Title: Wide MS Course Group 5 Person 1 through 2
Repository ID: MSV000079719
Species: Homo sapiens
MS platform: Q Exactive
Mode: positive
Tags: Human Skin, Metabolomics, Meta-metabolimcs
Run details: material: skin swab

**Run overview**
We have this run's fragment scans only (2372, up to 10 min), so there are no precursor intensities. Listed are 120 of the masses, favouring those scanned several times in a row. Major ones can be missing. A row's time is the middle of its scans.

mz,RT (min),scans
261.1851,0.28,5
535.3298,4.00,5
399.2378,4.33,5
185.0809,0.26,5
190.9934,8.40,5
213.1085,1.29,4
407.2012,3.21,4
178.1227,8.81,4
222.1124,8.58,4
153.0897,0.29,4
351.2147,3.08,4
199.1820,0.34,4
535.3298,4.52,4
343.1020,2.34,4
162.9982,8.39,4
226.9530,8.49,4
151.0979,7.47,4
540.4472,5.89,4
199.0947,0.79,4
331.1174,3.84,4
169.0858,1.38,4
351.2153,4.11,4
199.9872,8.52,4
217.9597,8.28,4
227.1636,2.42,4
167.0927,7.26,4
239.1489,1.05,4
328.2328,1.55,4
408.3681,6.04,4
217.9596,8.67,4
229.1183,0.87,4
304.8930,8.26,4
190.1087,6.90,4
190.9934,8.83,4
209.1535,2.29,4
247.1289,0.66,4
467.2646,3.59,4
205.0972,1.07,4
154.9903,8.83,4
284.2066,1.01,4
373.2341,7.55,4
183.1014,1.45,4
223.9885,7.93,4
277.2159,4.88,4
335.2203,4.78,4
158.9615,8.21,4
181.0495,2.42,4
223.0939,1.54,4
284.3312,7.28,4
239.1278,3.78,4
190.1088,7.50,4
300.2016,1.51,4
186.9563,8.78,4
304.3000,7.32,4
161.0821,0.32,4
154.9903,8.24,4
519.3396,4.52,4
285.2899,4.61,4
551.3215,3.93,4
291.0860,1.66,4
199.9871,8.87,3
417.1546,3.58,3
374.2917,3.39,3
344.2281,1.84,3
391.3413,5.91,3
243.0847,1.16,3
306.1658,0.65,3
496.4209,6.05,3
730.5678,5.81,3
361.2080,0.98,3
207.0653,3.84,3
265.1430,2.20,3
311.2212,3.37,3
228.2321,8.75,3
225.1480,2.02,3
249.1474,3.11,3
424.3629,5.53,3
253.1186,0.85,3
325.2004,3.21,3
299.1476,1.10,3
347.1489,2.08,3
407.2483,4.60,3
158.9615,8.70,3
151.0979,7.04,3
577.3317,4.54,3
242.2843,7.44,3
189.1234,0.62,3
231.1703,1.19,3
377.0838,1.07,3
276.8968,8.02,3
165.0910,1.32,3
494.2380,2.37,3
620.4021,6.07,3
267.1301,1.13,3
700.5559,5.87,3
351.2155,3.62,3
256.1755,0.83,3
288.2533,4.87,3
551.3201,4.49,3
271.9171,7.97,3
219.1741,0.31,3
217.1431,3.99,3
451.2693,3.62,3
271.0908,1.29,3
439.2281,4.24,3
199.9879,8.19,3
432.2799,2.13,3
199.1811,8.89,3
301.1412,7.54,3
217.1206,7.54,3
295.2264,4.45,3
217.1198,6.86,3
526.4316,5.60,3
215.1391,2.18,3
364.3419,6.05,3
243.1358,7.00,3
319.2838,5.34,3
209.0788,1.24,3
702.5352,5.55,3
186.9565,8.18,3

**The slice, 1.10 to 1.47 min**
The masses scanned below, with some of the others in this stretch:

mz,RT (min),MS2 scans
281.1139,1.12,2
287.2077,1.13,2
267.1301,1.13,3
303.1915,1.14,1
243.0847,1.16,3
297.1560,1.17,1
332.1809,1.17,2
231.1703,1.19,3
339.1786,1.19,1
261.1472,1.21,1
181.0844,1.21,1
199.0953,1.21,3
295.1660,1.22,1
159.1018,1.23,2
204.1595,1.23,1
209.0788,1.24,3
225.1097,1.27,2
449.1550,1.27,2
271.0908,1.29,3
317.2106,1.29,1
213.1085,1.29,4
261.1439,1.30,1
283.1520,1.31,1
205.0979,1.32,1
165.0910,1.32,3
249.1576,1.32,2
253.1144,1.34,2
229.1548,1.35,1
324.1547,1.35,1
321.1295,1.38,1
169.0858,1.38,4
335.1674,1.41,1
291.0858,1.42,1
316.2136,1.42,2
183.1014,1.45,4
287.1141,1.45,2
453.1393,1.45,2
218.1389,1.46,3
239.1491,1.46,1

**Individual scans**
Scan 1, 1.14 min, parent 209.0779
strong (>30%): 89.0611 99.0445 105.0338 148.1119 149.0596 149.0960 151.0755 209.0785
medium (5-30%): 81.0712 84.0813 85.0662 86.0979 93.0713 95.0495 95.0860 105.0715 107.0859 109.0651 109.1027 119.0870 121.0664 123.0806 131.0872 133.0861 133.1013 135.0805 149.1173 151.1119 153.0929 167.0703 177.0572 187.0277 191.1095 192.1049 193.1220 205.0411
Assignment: Low-mass fragments fit 133.0861 C6H13O3+, 123.0806 C8H11O+, 109.0651 C7H9O+, 107.0859 C8H11+, 99.0445 C5H7O2+. Commonly read as 133.0861 (polyethylene glycol unit), though other structures fit.

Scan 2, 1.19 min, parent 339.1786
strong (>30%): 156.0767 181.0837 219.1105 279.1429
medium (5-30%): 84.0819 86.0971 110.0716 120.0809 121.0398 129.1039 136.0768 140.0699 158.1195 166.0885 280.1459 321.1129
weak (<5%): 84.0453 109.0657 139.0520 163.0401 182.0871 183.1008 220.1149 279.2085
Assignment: Low-mass fragments fit 156.0767 C6H10N3O2+, 120.0809 C8H10N+, 86.0971 C5H12N+.

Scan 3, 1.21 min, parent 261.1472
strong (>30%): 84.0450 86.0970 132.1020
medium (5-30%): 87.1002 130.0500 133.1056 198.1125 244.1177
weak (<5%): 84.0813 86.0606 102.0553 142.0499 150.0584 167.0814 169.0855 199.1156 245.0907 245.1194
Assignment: Tentatively gamma-Glutamylleucine, CC(C)CC(NC(=O)CCC(N)C(=O)O)C(=O)O or a related isomer (C11H20N2O5, [M+H]+). (p = 0.67).
Possible structures for C11H20N2O5 [M+H]+ (probability): 0.38 gamma-Glutamylleucine, CC(C)CC(NC(=O)CCC(N)C(=O)O)C(=O)O; 0.11 gamma-Glu-Ile, CCC(C)C(NC(=O)CCC(N)C(=O)O)C(=O)O; 0.03 2-[[(4S)-4-amino-4-carboxybutanoyl]amino]hexanoic acid, CCCCC(NC(=O)CCC(N)C(=O)O)C(=O)O; 0.48 none of these

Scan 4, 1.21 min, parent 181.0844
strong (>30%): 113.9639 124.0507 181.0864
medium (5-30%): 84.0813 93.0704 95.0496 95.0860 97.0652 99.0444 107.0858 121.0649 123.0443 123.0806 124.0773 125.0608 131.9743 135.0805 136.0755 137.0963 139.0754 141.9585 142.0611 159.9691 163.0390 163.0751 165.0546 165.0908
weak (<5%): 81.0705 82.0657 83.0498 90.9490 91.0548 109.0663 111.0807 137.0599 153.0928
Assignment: Losses from the precursor: H2O to 163.0751. Low-mass fragments fit 142.0611 C5H8N3O2+, 135.0805 C9H11O+, 124.0507 C5H6N3O+, 123.0806 C8H11O+, 123.0443 C7H7O2+.

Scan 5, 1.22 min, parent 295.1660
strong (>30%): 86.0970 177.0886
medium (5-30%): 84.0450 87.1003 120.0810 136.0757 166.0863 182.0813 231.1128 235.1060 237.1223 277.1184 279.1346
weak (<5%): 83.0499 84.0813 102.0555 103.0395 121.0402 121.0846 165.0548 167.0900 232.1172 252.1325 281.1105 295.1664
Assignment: Tentatively H-Leu-Tyr-OH, CC(C)CC(N)C(=O)NC(Cc1ccc(O)cc1)C(=O)O or a related isomer (C15H22N2O4, [M+H]+). (p = 0.53) Class: Carboxylic acids and derivatives.

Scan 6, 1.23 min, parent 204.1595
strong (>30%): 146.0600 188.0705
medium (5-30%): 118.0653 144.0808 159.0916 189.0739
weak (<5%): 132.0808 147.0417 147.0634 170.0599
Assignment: Not annotated.

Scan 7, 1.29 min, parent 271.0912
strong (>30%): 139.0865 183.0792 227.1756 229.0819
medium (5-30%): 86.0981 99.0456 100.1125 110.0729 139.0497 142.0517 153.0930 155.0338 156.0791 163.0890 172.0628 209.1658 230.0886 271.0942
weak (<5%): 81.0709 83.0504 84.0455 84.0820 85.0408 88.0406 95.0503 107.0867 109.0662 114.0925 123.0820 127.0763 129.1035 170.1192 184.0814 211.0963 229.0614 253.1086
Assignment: Losses from the precursor: C2H2O to 229.0819, C5H8O4 to 139.0497. Tentatively Tetrahydrouridine, O=C1NC(O)CCN1C1OC(CO)C(O)C1O or a related isomer (C9H16N2O6, [M+Na]+). This scan alone may not settle the call. (p = 0.52).
Possible structures for C9H16N2O6 [M+Na]+ (probability): 0.35 Tetrahydrouridine, O=C1NC(O)CCN1C1OC(CO)C(O)C1O; 0.65 none of these

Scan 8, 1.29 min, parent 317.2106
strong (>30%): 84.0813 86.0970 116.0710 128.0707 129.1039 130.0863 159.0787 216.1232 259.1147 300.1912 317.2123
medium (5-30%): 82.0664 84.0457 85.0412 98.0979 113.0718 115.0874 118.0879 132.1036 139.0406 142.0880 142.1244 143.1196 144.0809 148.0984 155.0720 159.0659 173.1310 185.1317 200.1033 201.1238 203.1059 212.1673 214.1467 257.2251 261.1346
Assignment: Low-mass fragments fit 116.0710 C5H10NO2+, 115.0874 C5H11N2O+, 113.0718 C5H9N2O+, 86.0970 C5H12N+, 84.0813 C5H10N+. Commonly read as 86.0970 (leucine or isoleucine immonium), 84.0813 (lysine or pipecolate immonium), though other structures fit.

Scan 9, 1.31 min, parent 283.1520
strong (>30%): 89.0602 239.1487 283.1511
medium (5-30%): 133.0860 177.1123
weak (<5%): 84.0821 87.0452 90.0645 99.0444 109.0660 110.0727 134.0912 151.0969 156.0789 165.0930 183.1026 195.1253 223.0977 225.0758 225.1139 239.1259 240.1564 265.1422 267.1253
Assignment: Best ion formula, uncertain: C13H24NaO5+. This scan alone may not settle the call. (p = 0.75)

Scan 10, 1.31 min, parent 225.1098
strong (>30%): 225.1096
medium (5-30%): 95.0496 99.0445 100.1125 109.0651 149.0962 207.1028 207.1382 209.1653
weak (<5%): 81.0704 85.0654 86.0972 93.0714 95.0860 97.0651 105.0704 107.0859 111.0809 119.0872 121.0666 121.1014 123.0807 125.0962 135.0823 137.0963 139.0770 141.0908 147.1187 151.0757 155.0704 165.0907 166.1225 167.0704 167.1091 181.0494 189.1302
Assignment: Best ion formula, uncertain: C10H18NaO4+.

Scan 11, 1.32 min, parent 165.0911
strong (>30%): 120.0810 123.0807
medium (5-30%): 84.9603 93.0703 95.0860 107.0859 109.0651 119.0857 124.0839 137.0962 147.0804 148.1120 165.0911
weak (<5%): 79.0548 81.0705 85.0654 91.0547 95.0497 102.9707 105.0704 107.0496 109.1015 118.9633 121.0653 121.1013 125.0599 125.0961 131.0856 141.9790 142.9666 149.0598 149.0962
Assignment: Losses from the precursor: C2H2O to 123.0807. Low-mass fragments fit 123.0807 C8H11O+, 120.0810 C8H10N+, 109.0651 C7H9O+, 107.0859 C8H11+, 95.0860 C7H11+. Commonly read as 120.0810 (phenylalanine immonium), though other structures fit.

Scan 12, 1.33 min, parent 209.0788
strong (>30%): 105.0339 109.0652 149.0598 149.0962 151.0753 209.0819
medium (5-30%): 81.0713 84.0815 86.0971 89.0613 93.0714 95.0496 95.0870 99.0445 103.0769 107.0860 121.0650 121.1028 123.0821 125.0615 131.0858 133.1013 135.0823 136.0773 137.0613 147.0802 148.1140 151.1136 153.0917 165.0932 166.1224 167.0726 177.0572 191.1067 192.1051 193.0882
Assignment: Low-mass fragments fit 153.0917 C9H13O2+, 109.0652 C7H9O+, 107.0860 C8H11+, 99.0445 C5H7O2+, 95.0496 C6H7O+.

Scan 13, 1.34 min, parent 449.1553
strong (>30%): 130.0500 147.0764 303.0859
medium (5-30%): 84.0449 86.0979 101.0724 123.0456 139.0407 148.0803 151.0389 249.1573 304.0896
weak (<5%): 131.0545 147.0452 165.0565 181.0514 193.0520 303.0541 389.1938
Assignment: Likely formula C21H24N2O9 ([M+H]+, ion C21H25N2O9+). (p = 0.88).
Possible structures for C21H24N2O9 [M+H]+ (probability): 0.15 NC(=O)CCC(NCc1c(O)cc(O)c2c1OC(c1ccc(O)c(O)c1)C(O)C2)C(=O)O (in silico); 0.85 none of these

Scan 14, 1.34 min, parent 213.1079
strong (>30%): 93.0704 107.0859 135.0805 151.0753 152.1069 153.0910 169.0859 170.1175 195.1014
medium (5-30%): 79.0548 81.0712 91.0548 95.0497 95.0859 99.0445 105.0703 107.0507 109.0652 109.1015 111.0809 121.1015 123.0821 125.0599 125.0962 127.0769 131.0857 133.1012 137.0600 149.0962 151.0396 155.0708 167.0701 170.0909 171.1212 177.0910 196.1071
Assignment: Low-mass fragments fit 111.0809 C7H11O+, 109.0652 C7H9O+, 107.0859 C8H11+, 95.0497 C6H7O+, 93.0704 C7H9+.

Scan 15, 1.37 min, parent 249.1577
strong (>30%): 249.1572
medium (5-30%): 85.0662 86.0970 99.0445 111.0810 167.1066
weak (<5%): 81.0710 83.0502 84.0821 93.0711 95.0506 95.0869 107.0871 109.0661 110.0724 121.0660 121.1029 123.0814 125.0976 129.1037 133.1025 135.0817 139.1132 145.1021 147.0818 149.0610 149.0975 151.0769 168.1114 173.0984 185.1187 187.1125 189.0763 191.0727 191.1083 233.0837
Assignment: Best ion formula, uncertain: C12H22N2NaO2+. This scan alone may not settle the call.

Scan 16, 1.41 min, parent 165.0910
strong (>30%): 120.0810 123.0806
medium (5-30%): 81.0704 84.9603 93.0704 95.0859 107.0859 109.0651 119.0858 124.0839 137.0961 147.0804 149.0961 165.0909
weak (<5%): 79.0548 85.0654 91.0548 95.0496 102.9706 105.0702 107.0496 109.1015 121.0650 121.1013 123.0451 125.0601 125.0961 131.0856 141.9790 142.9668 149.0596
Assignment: Losses from the precursor: CO to 137.0961, C2H2O to 123.0806. Low-mass fragments fit 137.0961 C9H13O+, 123.0806 C8H11O+, 120.0810 C8H10N+, 109.0651 C7H9O+, 95.0859 C7H11+. Commonly read as 120.0810 (phenylalanine immonium), though other structures fit.

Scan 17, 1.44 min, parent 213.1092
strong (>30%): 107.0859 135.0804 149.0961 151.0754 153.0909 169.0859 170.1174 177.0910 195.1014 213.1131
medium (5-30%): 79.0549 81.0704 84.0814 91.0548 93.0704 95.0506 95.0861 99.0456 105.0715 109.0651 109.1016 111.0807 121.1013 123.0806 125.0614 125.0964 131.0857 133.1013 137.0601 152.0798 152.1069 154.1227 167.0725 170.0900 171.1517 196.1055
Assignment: Unknown.

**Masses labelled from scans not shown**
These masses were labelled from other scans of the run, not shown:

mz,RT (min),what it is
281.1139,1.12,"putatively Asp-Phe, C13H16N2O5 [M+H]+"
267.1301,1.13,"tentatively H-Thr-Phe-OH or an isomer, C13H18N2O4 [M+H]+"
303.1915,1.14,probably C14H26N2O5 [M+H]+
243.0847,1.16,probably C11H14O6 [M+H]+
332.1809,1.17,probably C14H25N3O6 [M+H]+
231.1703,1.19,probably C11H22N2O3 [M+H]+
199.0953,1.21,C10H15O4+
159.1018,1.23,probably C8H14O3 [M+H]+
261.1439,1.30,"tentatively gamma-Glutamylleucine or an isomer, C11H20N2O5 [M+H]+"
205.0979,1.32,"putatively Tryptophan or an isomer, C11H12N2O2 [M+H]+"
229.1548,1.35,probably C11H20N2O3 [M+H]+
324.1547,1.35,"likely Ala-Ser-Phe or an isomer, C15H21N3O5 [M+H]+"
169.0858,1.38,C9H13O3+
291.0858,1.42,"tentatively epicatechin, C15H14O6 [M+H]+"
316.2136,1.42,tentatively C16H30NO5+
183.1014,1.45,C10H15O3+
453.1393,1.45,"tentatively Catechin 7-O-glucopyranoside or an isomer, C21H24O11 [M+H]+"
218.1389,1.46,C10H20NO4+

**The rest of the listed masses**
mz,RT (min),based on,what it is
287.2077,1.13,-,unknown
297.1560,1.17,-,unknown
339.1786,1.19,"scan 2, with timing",probably [2M+Na]+ of the molecule that gives 159.1018 (C8H14O3)
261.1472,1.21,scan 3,"tentatively gamma-Glutamylleucine or an isomer, C11H20N2O5 [M+H]+"
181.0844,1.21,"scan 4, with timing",probably [M+Na]+ of the molecule that gives 159.1018 (C8H14O3)
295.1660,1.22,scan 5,"tentatively H-Leu-Tyr-OH or an isomer, C15H22N2O4 [M+H]+"
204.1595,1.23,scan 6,unknown
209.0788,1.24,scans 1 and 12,unknown
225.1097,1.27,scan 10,tentatively C10H18NaO4+
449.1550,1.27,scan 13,probably C21H24N2O9 [M+H]+
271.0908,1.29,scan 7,"tentatively Tetrahydrouridine or an isomer, C9H16N2O6 [M+Na]+"
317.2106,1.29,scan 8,unknown
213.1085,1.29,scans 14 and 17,unknown
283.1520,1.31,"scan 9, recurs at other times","tentatively C13H24NaO5+ (perhaps background, or a peak's tail)"
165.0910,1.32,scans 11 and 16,unknown
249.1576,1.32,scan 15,tentatively C12H22N2NaO2+
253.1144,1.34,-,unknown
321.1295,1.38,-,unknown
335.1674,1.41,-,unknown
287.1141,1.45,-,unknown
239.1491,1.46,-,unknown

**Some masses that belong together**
- At 1.23 min, 3 masses probably come from one molecule, C8H14O3: 159.1018 [M+H]+, 181.0844 [M+Na]+ and 339.1786 [2M+Na]+.